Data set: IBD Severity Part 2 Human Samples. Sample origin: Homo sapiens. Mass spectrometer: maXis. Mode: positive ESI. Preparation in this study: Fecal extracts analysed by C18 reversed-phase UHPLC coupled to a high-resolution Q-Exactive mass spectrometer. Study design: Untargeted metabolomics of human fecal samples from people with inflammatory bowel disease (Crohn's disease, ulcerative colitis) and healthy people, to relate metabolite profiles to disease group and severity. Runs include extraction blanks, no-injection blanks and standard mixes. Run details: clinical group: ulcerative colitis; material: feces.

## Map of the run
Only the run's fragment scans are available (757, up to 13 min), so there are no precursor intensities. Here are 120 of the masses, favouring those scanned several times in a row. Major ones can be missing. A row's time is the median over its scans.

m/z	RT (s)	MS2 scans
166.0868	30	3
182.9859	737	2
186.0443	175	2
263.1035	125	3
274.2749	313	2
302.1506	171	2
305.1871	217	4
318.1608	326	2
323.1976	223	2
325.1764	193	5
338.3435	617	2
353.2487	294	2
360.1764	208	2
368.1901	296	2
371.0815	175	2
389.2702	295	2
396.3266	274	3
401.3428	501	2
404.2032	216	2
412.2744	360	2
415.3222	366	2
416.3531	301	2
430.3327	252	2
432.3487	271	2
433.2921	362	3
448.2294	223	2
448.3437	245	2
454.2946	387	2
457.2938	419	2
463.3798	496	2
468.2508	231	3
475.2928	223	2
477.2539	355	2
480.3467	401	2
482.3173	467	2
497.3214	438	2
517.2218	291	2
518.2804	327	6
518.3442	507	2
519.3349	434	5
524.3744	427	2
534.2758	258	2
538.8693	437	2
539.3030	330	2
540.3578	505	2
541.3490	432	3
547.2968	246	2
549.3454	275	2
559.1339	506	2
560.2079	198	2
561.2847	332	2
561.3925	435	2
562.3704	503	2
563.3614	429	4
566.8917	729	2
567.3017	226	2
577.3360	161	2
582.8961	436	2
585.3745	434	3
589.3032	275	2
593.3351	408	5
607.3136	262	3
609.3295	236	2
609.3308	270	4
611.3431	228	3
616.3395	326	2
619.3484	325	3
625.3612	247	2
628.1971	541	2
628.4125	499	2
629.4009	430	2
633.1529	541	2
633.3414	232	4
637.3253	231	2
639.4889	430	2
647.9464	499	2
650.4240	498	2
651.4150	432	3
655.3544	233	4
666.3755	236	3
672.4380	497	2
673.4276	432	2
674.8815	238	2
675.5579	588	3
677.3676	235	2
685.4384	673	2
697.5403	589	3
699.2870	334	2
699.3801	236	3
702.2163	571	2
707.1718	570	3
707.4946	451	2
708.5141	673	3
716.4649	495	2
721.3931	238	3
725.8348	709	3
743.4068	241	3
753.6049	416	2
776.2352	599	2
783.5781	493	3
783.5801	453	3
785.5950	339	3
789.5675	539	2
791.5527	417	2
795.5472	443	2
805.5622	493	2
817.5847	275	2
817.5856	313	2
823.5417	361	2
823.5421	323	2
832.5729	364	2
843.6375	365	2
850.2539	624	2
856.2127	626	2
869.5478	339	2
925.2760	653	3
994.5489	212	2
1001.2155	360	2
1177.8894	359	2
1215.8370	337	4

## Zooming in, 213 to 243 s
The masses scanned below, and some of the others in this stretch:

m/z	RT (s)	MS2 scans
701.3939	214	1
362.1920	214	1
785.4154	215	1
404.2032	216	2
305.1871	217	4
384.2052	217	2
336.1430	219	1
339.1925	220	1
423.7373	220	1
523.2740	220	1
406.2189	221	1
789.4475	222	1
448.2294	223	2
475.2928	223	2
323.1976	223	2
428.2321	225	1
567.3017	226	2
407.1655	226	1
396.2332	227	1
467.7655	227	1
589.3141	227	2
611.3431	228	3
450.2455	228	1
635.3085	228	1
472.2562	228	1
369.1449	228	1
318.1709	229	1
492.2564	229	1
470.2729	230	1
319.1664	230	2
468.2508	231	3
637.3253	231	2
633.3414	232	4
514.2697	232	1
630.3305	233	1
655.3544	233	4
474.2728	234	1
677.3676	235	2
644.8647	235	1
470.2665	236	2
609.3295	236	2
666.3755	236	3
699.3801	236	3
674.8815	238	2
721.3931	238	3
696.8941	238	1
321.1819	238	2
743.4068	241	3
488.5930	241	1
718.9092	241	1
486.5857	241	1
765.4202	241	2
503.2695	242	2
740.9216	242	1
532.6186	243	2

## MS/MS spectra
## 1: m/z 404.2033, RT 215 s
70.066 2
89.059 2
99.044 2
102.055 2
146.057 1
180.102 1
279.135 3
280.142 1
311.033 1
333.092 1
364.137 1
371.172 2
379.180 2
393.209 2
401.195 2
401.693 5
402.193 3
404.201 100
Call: Low-mass fragments fit 102.055 C4H8NO2+, 99.044 C5H7O2+, 89.059 C4H9O2+. Possible markers: 89.059 (polyethylene glycol unit).

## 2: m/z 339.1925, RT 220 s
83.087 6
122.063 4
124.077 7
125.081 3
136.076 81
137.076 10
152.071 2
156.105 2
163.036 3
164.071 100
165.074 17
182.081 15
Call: Low-mass fragments fit 136.076 C8H10NO+. Possible markers: 136.076 (tyrosine immonium). Candidate ion formulas, none certain: C17H27N2O5+, score 0.28.

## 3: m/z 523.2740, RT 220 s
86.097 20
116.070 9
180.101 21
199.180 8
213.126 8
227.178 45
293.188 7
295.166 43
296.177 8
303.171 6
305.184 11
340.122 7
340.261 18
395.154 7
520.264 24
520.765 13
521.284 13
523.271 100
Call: Low-mass fragments fit 116.070 C5H10NO2+, 86.097 C5H12N+. Possible markers: 86.097 (leucine or isoleucine immonium).

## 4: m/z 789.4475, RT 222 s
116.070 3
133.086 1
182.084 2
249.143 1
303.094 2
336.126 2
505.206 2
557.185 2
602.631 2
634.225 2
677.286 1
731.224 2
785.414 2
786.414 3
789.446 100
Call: Best ion formula, uncertain: C34H70NaO18+. A better scan would help confirm this.

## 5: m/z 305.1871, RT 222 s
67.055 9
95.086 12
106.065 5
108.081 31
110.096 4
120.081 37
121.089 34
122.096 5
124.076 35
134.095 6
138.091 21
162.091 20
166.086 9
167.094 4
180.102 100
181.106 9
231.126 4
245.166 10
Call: Best ion formula, uncertain: C17H25N2O3+. Estimated probability 0.66.
Peak formulas, by exact mass:
  180.102 = C10H14NO2+
  166.086 = C9H12NO2+
  162.091 = C10H12NO+
  138.091 = C8H12NO+
  124.076 = C7H10NO+
  122.096 = C8H12N+
  121.089 = C8H11N+•
  120.081 = C8H10N+
  110.096 = C7H12N+
  108.081 = C7H10N+
  106.065 = C7H8N+
  95.086 = C7H11+

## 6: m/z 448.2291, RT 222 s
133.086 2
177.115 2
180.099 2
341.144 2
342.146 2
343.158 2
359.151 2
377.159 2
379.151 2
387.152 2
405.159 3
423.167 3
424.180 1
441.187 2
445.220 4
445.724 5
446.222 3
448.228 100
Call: Low-mass fragments fit 133.086 C6H13O3+. Possible markers: 133.086 (polyethylene glycol unit).

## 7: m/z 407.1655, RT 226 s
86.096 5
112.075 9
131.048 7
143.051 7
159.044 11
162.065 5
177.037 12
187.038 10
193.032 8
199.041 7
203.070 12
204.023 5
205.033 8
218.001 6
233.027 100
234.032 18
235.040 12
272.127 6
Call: Ion C20H27N2O5S+, likely [M+H]+ of C20H26N2O5S; structure open. Estimated probability 0.88.
Peak formulas, by exact mass:
  233.027 = C12H9O3S+
  203.070 = C12H11O3+
  193.032 = C10H9O2S+
  187.038 = C3H11N2O5S+
  177.037 = C10H9OS+
  159.044 = C10H7O2+
  86.096 = C5H12N+

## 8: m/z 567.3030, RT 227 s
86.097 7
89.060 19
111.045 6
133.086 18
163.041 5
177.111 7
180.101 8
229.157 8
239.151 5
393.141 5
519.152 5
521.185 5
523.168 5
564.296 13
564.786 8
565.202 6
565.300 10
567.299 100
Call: Low-mass fragments fit 133.086 C6H13O3+, 111.045 C6H7O2+, 89.060 C4H9O2+. Possible markers: 133.086 (polyethylene glycol unit), 89.060 (polyethylene glycol unit).

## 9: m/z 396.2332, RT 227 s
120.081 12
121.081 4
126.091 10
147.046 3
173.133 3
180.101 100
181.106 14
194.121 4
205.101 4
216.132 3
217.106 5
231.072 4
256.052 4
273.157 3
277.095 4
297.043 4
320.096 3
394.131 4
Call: Ion C20H34N3O3S+, likely [M+H]+ of C20H33N3O3S; structure open. Estimated probability 0.84.
Peak formulas, by exact mass:
  194.121 = C8H20NO2S+
  180.101 = C10H14NO2+
  126.091 = C7H12NO+
  120.081 = C8H10N+

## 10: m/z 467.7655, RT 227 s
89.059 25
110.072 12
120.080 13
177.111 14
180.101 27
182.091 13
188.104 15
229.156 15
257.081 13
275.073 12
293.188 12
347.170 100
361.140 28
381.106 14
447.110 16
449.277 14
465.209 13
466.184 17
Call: Low-mass fragments fit 120.080 C8H10N+, 110.072 C5H8N3+, 89.059 C4H9O2+. Possible markers: 89.059 (polyethylene glycol unit).

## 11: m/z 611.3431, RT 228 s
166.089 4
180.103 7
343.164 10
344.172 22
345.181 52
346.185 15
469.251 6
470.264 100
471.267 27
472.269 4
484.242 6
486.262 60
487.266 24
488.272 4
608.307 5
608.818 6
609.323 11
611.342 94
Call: Best ion formula, uncertain: C33H47N4O7+. Estimated probability 0.64.
Peak formulas, by exact mass:
  611.342 = C33H47N4O7+ (precursor)
  486.262 = C28H38O7+•
  470.264 = C26H36N3O5+
  345.181 = C19H25N2O4+
  344.172 = C19H24N2O4+•
  180.103 = C10H14NO2+

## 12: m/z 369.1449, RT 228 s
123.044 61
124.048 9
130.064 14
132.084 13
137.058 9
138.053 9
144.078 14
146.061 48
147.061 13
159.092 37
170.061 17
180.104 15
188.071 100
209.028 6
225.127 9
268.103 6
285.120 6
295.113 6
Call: Ion C20H21N2O5+, likely [M+H]+ of C20H20N2O5; structure open. Estimated probability 0.94.
Possible structures for C20H20N2O5 [M+H]+ (probability):
  O=C(CCc1ccc(O)c(O)c1)NC(Cc1c[nH]c2ccccc12)C(=O)O (in silico) 0.20
  something else 0.80
Peak formulas, by exact mass:
  225.127 = C16H17O+
  188.071 = C11H10NO2+
  170.061 = C11H8NO+
  159.092 = C10H11N2+
  146.061 = C9H8NO+
  123.044 = C7H7O2+

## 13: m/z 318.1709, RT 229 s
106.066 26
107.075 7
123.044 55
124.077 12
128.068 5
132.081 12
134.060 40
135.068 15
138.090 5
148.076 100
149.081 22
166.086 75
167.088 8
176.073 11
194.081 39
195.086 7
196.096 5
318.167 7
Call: The ion is C18H24NO4+. Estimated probability 0.97.
Peak formulas, by exact mass:
  318.167 = C18H24NO4+ (precursor)
  196.096 = C10H14NO3+
  194.081 = C10H12NO3+
  166.086 = C9H12NO2+
  148.076 = C9H10NO+
  135.068 = C8H9NO+•
  134.060 = C8H8NO+
  132.081 = C9H10N+
  123.044 = C7H7O2+
  106.066 = C7H8N+

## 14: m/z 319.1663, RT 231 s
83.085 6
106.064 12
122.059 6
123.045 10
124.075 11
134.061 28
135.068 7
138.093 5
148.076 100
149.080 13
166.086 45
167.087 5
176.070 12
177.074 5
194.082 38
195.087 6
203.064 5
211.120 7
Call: Ion C17H23N2O4+, likely [M+H]+ of C17H22N2O4; structure open. Estimated probability 0.84.
Peak formulas, by exact mass:
  176.070 = C10H10NO2+
  166.086 = C9H12NO2+
  148.076 = C9H10NO+
  134.061 = C8H8NO+
  123.045 = C7H7O2+
  122.059 = C7H8NO+
  106.064 = C7H8N+
  83.085 = C6H11+

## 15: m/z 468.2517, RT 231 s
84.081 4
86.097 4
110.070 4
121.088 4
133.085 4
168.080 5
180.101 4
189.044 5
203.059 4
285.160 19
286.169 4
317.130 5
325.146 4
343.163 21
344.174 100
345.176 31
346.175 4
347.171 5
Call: Best ion formula, uncertain: C26H34N3O5+. A better scan would help confirm this. Estimated probability 0.72.
Peak formulas, by exact mass:
  344.174 = C19H24N2O4+•
  285.160 = C17H21N2O2+
  180.101 = C10H14NO2+
  110.070 = C5H8N3+
  86.097 = C5H12N+
  84.081 = C5H10N+

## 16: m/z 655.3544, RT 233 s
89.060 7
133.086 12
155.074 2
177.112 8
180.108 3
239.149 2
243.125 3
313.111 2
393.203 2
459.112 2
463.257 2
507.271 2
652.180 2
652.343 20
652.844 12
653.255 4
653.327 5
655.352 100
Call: Low-mass fragments fit 133.086 C6H13O3+, 89.060 C4H9O2+. Possible markers: 133.086 (polyethylene glycol unit), 89.060 (polyethylene glycol unit).

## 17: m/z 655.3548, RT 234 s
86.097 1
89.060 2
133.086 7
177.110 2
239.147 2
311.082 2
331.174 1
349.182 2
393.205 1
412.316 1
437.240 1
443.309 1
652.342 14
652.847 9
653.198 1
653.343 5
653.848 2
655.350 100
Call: Low-mass fragments fit 133.086 C6H13O3+, 89.060 C4H9O2+, 86.097 C5H12N+. Possible markers: 133.086 (polyethylene glycol unit), 89.060 (polyethylene glycol unit).

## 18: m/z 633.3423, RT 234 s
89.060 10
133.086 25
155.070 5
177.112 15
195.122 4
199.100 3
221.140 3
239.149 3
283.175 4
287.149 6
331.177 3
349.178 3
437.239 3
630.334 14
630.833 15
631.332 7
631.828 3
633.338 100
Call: Low-mass fragments fit 133.086 C6H13O3+, 89.060 C4H9O2+. Possible markers: 133.086 (polyethylene glycol unit), 89.060 (polyethylene glycol unit).

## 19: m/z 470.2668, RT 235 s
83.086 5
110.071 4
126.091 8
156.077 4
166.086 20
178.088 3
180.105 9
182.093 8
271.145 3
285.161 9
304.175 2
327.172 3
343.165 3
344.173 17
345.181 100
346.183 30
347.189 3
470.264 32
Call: Low-mass fragments fit 166.086 C9H12NO2+, 126.091 C7H12NO+.

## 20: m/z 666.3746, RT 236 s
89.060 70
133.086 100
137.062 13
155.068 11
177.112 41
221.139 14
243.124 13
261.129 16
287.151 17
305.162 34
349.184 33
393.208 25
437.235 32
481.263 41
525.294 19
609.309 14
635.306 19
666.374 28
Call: Low-mass fragments fit 133.086 C6H13O3+, 89.060 C4H9O2+. Possible markers: 133.086 (polyethylene glycol unit), 89.060 (polyethylene glycol unit).

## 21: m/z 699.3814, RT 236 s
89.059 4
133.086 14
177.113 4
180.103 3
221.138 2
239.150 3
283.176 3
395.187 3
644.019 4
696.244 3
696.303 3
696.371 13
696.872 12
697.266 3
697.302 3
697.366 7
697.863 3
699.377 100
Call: Low-mass fragments fit 133.086 C6H13O3+, 89.059 C4H9O2+. Possible markers: 133.086 (polyethylene glycol unit), 89.059 (polyethylene glycol unit).

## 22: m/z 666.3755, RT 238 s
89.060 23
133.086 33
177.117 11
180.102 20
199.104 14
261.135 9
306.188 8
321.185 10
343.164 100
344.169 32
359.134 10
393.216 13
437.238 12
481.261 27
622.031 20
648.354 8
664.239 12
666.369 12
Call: Low-mass fragments fit 133.086 C6H13O3+, 89.060 C4H9O2+. Possible markers: 133.086 (polyethylene glycol unit), 89.060 (polyethylene glycol unit).

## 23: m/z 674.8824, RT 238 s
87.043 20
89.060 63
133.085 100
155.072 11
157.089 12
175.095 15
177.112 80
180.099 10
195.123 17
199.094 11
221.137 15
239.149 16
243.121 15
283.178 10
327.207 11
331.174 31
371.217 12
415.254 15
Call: Low-mass fragments fit 133.085 C6H13O3+, 89.060 C4H9O2+. Possible markers: 133.085 (polyethylene glycol unit), 89.060 (polyethylene glycol unit).

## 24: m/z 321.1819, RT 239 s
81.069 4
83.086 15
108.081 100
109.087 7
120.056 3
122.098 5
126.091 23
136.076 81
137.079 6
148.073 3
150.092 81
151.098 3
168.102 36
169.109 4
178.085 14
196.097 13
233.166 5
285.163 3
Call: Ion C17H25N2O4+, likely [M+H]+ of C17H24N2O4; structure open. Estimated probability 0.87.
Peak formulas, by exact mass:
  196.097 = C10H14NO3+
  178.085 = C10H12NO2+
  168.102 = C9H14NO2+
  150.092 = C9H12NO+
  136.076 = C8H10NO+
  126.091 = C7H12NO+
  108.081 = C7H10N+
  83.086 = C6H11+

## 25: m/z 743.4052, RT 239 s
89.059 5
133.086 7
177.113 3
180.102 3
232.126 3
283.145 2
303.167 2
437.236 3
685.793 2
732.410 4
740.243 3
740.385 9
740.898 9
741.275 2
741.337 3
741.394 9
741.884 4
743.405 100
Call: Low-mass fragments fit 133.086 C6H13O3+, 89.059 C4H9O2+. Possible markers: 133.086 (polyethylene glycol unit), 89.059 (polyethylene glycol unit).

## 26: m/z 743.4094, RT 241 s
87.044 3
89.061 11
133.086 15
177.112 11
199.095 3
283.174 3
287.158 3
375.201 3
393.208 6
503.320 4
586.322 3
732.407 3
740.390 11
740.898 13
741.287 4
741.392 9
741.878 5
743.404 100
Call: Low-mass fragments fit 133.086 C6H13O3+, 87.044 C4H7O2+. Possible markers: 133.086 (polyethylene glycol unit).

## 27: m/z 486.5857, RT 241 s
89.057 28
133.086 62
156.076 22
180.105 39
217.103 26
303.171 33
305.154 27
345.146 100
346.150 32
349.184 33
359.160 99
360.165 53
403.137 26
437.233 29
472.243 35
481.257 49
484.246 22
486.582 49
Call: Low-mass fragments fit 133.086 C6H13O3+. Possible markers: 133.086 (polyethylene glycol unit).

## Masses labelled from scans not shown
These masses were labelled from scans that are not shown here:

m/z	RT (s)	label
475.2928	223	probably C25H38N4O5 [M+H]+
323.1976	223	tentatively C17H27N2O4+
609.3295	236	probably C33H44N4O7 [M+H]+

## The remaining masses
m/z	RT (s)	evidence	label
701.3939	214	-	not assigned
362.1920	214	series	likely a PEG-type polymer or detergent, in a series with steps of C2H4O
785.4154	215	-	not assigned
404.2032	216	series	likely a PEG-type polymer or detergent, in a series with steps of C2H4O
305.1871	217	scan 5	tentatively C17H25N2O3+
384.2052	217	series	likely a PEG-type polymer or detergent, in a series with steps of C2H4O
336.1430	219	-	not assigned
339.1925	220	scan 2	not assigned
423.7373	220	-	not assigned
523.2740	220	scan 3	not assigned
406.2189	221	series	likely a PEG-type polymer or detergent, in a series with steps of C2H4O
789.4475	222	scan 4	tentatively C34H70NaO18+
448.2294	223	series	likely a PEG-type polymer or detergent, in a series with steps of C2H4O
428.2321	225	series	likely a PEG-type polymer or detergent, in a series with steps of C2H4O
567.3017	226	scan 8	not assigned
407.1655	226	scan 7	probably C20H26N2O5S [M+H]+
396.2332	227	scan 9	probably C20H33N3O3S [M+H]+
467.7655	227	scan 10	not assigned
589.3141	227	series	likely a PEG-type polymer or detergent, in a series with steps of C2H4O
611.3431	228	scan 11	tentatively C33H47N4O7+
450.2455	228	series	likely a PEG-type polymer or detergent, in a series with steps of C2H4O
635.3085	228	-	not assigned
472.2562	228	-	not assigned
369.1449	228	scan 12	probably C20H20N2O5 [M+H]+
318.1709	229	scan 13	C18H24NO4+
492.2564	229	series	likely a PEG-type polymer or detergent, in a series with steps of C2H4O
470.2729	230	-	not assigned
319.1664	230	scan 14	probably C17H22N2O4 [M+H]+
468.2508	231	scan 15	tentatively C26H34N3O5+
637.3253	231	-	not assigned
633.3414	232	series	likely a PEG-type polymer or detergent, in a series with steps of C2H4O
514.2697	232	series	likely a PEG-type polymer or detergent, in a series with steps of C2H4O
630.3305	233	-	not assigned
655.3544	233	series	likely a PEG-type polymer or detergent, in a series with steps of C2H4O
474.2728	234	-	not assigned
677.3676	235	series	likely a PEG-type polymer or detergent, in a series with steps of C2H4O
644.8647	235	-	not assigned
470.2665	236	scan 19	not assigned
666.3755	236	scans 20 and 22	not assigned
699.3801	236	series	likely a PEG-type polymer or detergent, in a series with steps of C2H4O
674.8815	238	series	likely a PEG-type polymer or detergent, in a series with steps of C2H4O
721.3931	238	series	likely a PEG-type polymer or detergent, in a series with steps of C2H4O
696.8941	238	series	likely a PEG-type polymer or detergent, in a series with steps of C2H4O
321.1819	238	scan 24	probably C17H24N2O4 [M+H]+
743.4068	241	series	likely a PEG-type polymer or detergent, in a series with steps of C2H4O
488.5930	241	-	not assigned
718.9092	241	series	likely a PEG-type polymer or detergent, in a series with steps of C2H4O
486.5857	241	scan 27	not assigned
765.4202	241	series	likely a PEG-type polymer or detergent, in a series with steps of C2H4O
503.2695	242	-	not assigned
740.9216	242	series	likely a PEG-type polymer or detergent, in a series with steps of C2H4O
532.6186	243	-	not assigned